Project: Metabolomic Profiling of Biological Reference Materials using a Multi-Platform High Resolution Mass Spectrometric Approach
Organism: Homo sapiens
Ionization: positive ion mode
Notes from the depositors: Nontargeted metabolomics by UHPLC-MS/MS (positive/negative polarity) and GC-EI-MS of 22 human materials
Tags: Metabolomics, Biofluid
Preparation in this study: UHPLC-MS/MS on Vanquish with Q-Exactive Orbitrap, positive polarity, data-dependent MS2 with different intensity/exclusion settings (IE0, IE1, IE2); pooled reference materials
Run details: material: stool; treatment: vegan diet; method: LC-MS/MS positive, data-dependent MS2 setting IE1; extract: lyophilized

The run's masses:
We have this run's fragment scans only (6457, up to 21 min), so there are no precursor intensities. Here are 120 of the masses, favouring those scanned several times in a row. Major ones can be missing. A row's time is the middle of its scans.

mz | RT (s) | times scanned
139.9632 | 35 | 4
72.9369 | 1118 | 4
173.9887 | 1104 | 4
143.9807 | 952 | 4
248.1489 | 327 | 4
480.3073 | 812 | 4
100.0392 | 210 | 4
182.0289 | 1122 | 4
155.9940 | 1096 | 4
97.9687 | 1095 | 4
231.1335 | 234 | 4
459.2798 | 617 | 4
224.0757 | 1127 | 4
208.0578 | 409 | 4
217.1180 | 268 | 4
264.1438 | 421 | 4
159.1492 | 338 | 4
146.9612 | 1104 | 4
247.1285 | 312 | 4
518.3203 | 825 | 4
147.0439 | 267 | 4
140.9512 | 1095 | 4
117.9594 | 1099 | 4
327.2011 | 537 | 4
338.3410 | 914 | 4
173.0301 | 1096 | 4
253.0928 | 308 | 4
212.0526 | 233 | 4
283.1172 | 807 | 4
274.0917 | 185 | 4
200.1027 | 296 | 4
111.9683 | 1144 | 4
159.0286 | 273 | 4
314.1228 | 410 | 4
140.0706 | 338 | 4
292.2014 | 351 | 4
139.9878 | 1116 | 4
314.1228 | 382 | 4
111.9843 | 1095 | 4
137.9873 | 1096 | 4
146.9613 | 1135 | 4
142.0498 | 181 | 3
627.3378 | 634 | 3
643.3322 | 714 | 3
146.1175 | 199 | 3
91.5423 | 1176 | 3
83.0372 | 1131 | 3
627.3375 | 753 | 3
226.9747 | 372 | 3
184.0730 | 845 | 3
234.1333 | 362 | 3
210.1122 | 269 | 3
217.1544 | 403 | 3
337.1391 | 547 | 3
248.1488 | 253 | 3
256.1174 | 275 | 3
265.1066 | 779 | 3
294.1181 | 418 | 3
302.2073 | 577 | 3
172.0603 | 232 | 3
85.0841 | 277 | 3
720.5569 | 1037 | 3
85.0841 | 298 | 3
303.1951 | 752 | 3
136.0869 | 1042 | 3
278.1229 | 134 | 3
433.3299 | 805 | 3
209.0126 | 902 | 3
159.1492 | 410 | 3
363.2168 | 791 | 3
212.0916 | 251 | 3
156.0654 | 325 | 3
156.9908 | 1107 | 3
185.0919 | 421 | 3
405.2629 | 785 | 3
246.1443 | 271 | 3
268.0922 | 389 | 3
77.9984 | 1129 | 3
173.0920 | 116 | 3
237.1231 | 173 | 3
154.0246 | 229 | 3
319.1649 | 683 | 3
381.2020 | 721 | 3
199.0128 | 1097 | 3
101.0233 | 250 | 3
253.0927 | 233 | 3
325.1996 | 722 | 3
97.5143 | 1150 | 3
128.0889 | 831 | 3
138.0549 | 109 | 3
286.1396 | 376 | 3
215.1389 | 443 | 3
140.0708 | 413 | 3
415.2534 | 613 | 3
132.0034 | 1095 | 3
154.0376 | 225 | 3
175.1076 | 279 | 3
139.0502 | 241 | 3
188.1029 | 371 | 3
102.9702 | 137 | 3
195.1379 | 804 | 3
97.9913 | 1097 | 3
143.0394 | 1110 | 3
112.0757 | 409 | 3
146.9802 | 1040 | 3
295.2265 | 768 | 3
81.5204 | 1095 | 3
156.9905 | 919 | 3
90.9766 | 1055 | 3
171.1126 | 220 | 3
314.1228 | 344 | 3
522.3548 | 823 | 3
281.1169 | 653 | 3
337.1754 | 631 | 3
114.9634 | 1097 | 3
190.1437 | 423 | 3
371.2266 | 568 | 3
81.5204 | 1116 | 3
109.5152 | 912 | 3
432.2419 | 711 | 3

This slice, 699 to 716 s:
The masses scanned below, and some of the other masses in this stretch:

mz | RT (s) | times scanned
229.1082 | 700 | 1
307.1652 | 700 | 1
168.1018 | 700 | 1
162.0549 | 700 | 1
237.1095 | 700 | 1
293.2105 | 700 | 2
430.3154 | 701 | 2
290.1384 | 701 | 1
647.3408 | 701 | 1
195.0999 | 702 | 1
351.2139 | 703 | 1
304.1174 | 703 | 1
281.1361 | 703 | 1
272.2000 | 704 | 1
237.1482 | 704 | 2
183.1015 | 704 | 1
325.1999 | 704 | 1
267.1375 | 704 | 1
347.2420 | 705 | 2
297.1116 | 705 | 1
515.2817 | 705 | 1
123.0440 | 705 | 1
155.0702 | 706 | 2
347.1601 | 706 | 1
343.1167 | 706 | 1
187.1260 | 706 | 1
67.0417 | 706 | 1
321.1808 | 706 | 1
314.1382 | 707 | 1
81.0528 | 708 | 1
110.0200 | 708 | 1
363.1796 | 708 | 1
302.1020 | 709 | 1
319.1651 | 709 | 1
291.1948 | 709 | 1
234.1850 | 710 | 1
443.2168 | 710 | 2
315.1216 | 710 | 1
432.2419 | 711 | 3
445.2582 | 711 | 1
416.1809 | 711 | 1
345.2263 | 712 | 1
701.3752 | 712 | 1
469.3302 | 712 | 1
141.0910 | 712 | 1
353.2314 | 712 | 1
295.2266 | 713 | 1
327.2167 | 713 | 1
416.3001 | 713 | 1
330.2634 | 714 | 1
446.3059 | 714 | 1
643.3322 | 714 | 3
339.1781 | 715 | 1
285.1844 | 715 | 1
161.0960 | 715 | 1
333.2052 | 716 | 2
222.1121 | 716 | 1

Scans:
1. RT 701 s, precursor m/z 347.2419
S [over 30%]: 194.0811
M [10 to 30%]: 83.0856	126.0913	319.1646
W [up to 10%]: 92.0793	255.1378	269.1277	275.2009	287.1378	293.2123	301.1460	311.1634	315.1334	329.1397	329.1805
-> By mass alone: 126.0913 C7H12NO+, 83.0856 C6H11+. Formula: undetermined. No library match.

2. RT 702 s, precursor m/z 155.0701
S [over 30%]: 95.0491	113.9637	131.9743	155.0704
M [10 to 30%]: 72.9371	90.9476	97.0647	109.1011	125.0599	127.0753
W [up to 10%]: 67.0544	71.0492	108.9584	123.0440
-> Ion formula C8H11O3+; adduct and structure open. Estimated probability 1.00.
Peaks: 155.0704 C8H11O3+ precursor; 127.0753 C7H11O2+ loss of CO; 125.0599 C7H9O2+ loss of CH2O; 123.0440 C7H7O2+ loss of CH4O; 97.0647 C6H9O+ loss of C2H2O2; 95.0491 C6H7O+ loss of C2H4O2; 71.0492 C4H7O+ loss of C4H4O2; 67.0544 C5H7+ loss of C3H4O3

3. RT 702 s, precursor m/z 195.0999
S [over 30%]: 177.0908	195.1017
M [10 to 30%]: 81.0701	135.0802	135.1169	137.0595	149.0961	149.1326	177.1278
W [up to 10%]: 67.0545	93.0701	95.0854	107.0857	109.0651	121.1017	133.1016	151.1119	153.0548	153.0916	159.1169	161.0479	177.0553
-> By mass alone: 153.0548 C8H9O3+, 151.1119 C10H15O+, 149.0961 C10H13O+, 135.1169 C10H15+, 135.0802 C9H11O+, 109.0651 C7H9O+, 107.0857 C8H11+, 95.0854 C7H11+, 93.0701 C7H9+, 81.0701 C6H9+, 67.0545 C5H7+. Formula: undetermined. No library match.

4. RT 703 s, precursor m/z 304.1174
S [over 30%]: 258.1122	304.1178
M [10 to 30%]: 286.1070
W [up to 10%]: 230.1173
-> Ion formula C16H18NO5+; adduct and structure open. Estimated probability 1.00.
Peaks: 304.1178 C16H18NO5+ precursor; 286.1070 C16H16NO4+ loss of H2O; 258.1122 C15H16NO3+ loss of CH2O2; 230.1173 C14H16NO2+ loss of C2H2O3

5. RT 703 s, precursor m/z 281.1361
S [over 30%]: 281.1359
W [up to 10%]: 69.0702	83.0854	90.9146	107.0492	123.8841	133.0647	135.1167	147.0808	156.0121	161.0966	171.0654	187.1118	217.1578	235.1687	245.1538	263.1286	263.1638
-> By mass alone: 171.0654 C8H11O4+, 135.1167 C10H15+, 83.0854 C6H11+, 69.0702 C5H9+. Formula: undetermined. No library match.

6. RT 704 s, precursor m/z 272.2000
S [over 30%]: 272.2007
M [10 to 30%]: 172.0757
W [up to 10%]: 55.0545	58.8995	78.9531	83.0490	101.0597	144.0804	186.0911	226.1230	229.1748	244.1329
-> By mass alone: 144.0804 C10H10N+, 83.0490 C5H7O+, 55.0545 C4H7+. Formula: undetermined. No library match.

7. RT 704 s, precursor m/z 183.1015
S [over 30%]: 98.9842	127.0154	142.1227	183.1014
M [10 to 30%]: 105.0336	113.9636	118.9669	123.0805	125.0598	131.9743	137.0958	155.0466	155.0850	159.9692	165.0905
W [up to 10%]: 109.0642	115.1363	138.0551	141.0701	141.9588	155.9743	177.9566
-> Ion formula probably C10H15O3+. Some main peaks are unassigned, so the spectrum may be mixed.

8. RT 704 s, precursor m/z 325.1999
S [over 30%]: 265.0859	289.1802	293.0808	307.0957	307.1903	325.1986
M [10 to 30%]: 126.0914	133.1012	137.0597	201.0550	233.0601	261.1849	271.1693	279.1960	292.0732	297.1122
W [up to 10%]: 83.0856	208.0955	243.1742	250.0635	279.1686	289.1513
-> Precursor loses H2O to 307.1903, 3 H2O to 271.1693, CH2O2 + H2O to 261.1849. By mass alone: 133.1012 C10H13+, 126.0914 C7H12NO+, 83.0856 C6H11+. Formula: undetermined. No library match.

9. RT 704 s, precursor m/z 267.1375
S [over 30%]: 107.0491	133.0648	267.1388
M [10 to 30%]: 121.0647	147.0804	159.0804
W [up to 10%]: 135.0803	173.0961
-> Ion formula C18H19O2+; adduct and structure open. Estimated probability 1.00.
Peaks: 267.1388 C18H19O2+ precursor; 173.0961 C12H13O+ loss of C6H6O; 159.0804 C11H11O+; 147.0804 C10H11O+; 135.0803 C9H11O+; 133.0648 C9H9O+; 121.0647 C8H9O+; 107.0491 C7H7O+

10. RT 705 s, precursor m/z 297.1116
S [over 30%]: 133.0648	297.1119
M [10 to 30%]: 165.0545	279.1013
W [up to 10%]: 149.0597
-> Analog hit: Enterolactone | O=C1OCC(Cc2cccc(O)c2)C1Cc1cccc(O)c1 | [M+H-H2O]+ | delta +15.9949 | +O. Ion formula C18H17O4+. Likely change: an extra oxygen (hydroxylated or oxidized form).
Peaks: 297.1119 C18H17O4+ precursor; 279.1013 C18H15O3+ loss of H2O; 165.0545 C9H9O3+; 149.0597 C9H9O2+; 133.0648 C9H9O+

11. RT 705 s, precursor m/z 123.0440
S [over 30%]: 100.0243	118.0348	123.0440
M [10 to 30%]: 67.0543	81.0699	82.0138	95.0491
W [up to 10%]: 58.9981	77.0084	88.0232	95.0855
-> Ion formula probably C7H7O2+. May be an in-source fragment. Some main peaks are unassigned, so the spectrum may be mixed.

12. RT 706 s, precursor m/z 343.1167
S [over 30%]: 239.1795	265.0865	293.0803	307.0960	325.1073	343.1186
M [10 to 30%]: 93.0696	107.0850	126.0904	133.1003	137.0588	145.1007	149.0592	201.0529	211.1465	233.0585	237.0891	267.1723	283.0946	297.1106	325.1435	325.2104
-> Precursor loses H2O to 325.1073, 2 H2O to 307.0960, CH2O2 to 297.1106, C2H4O2 to 283.0946. By mass alone: 145.1007 C11H13+, 107.0850 C8H11+, 93.0696 C7H9+. Formula: undetermined. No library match.

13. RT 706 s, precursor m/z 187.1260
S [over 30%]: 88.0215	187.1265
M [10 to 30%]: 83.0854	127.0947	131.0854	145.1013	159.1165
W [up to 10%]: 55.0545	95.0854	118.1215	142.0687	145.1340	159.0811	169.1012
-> Tentatively 3-cyclohexyl-1,1-dimethylthiourea, CN(C)C(=S)NC1CCCCC1 (C9H18N2S, [M+H]+). Estimated probability 0.53.
Peaks: 187.1265 C9H19N2S+ precursor; 142.0687 C7H12NS+ loss of C2H7N; 95.0854 C7H11+ loss of C2H8N2S; 88.0215 C3H6NS+ loss of C6H13N; 83.0854 C6H11+; 55.0545 C4H7+
Ranked candidates for C9H18N2S [M+H]+: 3-cyclohexyl-1,1-dimethylthiourea, CN(C)C(=S)NC1CCCCC1: 53%; not listed: 47%

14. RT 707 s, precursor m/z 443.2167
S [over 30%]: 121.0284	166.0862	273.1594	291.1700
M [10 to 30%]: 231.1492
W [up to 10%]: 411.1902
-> Ion formula probably C24H31N2O6+. Estimated probability 0.78.
Peaks: 411.1902 C23H27N2O5+ loss of CH4O; 291.1700 C16H23N2O3+; 273.1594 C16H21N2O2+; 231.1492 C14H19N2O+; 166.0862 C9H12NO2+; 121.0284 C7H5O2+

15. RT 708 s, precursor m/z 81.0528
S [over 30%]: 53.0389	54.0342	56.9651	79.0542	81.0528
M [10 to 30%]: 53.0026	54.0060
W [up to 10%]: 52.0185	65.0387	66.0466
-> Formula: undetermined. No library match.

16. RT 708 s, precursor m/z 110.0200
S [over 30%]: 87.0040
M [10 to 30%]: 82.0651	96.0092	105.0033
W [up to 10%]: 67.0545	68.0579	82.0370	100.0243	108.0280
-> Likely inorganic or metal-containing ion. This scan alone may not settle the call. Estimated probability 0.90.

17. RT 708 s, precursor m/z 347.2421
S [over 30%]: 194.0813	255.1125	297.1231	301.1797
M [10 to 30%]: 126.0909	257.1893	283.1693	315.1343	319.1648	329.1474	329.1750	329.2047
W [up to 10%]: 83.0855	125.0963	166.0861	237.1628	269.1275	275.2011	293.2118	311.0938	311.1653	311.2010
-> By mass alone: 126.0909 C7H12NO+, 125.0963 C8H13O+, 83.0855 C6H11+. Formula: undetermined. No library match.

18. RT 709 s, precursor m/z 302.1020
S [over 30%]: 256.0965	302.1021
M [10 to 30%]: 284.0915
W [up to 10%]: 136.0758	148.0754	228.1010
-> Ion C16H16NO5+, likely [M+H]+ of C16H15NO5; structure open. Estimated probability 0.71.
Peaks: 302.1021 C16H16NO5+ precursor; 284.0915 C16H14NO4+ loss of H2O; 256.0965 C15H14NO3+ loss of CH2O2; 228.1010 C14H14NO2+ loss of C2H2O3; 148.0754 C9H10NO+; 136.0758 C8H10NO+

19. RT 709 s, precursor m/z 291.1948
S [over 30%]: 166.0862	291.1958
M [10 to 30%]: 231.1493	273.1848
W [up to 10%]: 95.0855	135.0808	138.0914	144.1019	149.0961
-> Ion formula probably C18H27O3+. This scan alone may not settle the call. Some main peaks are unassigned, so the spectrum may be mixed.

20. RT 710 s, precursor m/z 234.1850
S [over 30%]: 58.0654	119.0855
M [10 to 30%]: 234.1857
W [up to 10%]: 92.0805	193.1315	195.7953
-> Ion C15H24NO+, likely [M+H]+ of C15H23NO; structure open. Estimated probability 0.91.
Peaks: 234.1857 C15H24NO+ precursor; 119.0855 C9H11+; 58.0654 C3H8N+

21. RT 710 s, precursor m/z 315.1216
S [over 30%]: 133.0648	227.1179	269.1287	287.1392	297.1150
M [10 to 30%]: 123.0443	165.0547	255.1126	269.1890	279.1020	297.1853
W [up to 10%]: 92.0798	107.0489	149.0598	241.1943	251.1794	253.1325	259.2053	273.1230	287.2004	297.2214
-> By mass alone: 123.0443 C7H7O2+, 107.0489 C7H7O+. Formula: undetermined. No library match.

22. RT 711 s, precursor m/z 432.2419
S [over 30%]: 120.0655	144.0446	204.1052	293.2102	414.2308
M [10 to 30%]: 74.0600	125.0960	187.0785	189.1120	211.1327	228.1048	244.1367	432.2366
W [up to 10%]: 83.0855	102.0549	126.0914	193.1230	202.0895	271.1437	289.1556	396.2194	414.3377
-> Ion C21H38NO6S+, likely [M+H]+ of C21H37NO6S; structure open. Estimated probability 0.93.
Peaks: 432.2366 C21H38NO6S+ precursor; 414.2308 C21H36NO5S+ loss of H2O; 396.2194 C21H34NO4S+ loss of 2 H2O; 293.2102 C18H29O3+; 244.1367 C12H22NO2S+; 228.1048 C11H18NO2S+; 211.1327 C12H19O3+; 204.1052 C9H18NO2S+; 202.0895 C9H16NO2S+; 193.1230 C12H17O2+; 189.1120 C9H17O4+; 187.0785 C9H15O2S+; 144.0446 C9H6NO+; 126.0914 C7H12NO+; 125.0960 C8H13O+; 120.0655 C4H10NO3+; 102.0549 C4H8NO2+; 83.0855 C6H11+; 74.0600 C3H8NO+

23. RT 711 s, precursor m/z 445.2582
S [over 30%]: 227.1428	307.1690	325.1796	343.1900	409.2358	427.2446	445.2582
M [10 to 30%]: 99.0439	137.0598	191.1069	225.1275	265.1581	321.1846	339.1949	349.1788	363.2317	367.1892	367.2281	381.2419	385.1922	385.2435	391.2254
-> Ion formula probably C26H37O6+. Estimated probability 0.74.
Peaks: 445.2582 C26H37O6+ precursor; 409.2358 C26H33O4+ loss of 2 H2O; 391.2254 C26H31O3+ loss of 3 H2O; 381.2419 C25H33O3+ loss of CH2O2 + H2O; 367.1892 C23H27O4+; 363.2317 C25H31O2+; 349.1788 C23H25O3+; 343.1900 C21H27O4+; 339.1949 C22H27O3+; 325.1796 C21H25O3+; 265.1581 C19H21O+; 227.1428 C16H19O+; 225.1275 C16H17O+; 191.1069 C12H15O2+; 137.0598 C8H9O2+; 99.0439 C5H7O2+

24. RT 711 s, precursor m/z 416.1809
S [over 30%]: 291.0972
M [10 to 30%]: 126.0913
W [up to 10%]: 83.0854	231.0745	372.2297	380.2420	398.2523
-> Formula candidates: C21H26N3O6+, score 0.63. If right, neutral C21H25N3O6, [M+H]+. Assuming C21H26N3O6+: fragments: 291.0972 C14H15N2O5+, 126.0913 C7H12NO+, 83.0854 C6H11+. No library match.

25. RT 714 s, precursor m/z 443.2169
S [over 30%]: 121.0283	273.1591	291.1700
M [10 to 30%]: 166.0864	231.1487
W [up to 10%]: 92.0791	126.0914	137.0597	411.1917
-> Ion formula probably C24H31N2O6+. Estimated probability 0.78.
Peaks: 411.1917 C23H27N2O5+ loss of CH4O; 291.1700 C16H23N2O3+; 273.1591 C16H21N2O2+; 231.1487 C14H19N2O+; 166.0864 C9H12NO2+; 137.0597 C8H9O2+; 126.0914 C7H12NO+; 121.0283 C7H5O2+

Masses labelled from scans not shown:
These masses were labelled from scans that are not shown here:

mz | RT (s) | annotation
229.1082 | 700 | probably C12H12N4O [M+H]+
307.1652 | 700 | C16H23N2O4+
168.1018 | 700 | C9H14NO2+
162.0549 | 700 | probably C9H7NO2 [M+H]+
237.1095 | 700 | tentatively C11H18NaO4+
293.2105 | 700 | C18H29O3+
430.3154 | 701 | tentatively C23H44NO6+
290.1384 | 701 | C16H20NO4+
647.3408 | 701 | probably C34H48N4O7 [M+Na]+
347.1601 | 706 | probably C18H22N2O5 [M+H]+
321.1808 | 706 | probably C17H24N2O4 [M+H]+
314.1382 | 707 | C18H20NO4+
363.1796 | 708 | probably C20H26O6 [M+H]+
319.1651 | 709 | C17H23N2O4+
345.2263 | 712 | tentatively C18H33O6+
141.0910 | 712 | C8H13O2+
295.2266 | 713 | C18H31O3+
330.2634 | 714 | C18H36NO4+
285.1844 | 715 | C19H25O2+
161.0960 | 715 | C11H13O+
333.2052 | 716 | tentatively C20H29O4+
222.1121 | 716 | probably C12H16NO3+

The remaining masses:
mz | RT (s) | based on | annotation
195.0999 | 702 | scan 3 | unlabelled
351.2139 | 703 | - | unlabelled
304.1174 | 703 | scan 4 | C16H18NO5+
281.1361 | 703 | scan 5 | unlabelled
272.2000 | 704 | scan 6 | unlabelled
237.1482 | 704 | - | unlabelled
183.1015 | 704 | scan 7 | tentatively C10H15O3+ (the spectrum may be mixed)
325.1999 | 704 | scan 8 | unlabelled
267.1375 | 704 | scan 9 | C18H19O2+
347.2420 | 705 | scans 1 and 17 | unlabelled
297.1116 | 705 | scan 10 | C18H17O4+
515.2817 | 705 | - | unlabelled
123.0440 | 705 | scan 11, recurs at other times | tentatively C7H7O2+ (the spectrum may be mixed) (perhaps background, or a peak's tail)
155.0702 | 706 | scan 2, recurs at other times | C8H11O3+ (perhaps background, or a peak's tail)
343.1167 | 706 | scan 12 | unlabelled
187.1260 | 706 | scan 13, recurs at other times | tentatively 3-cyclohexyl-1,1-dimethylthiourea, C9H18N2S [M+H]+ (perhaps background, or a peak's tail)
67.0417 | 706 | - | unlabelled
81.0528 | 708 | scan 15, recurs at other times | unlabelled (perhaps background, or a peak's tail)
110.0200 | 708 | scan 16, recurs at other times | probably an inorganic or metal-containing ion (perhaps background, or a peak's tail)
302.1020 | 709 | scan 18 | probably C16H15NO5 [M+H]+
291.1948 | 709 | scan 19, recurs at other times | tentatively C18H27O3+ (the spectrum may be mixed) (perhaps background, or a peak's tail)
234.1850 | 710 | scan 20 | probably C15H23NO [M+H]+
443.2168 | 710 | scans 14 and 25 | tentatively C24H31N2O6+
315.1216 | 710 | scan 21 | unlabelled
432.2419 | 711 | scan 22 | probably C21H37NO6S [M+H]+
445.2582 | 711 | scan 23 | tentatively C26H37O6+
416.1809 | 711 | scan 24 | unlabelled
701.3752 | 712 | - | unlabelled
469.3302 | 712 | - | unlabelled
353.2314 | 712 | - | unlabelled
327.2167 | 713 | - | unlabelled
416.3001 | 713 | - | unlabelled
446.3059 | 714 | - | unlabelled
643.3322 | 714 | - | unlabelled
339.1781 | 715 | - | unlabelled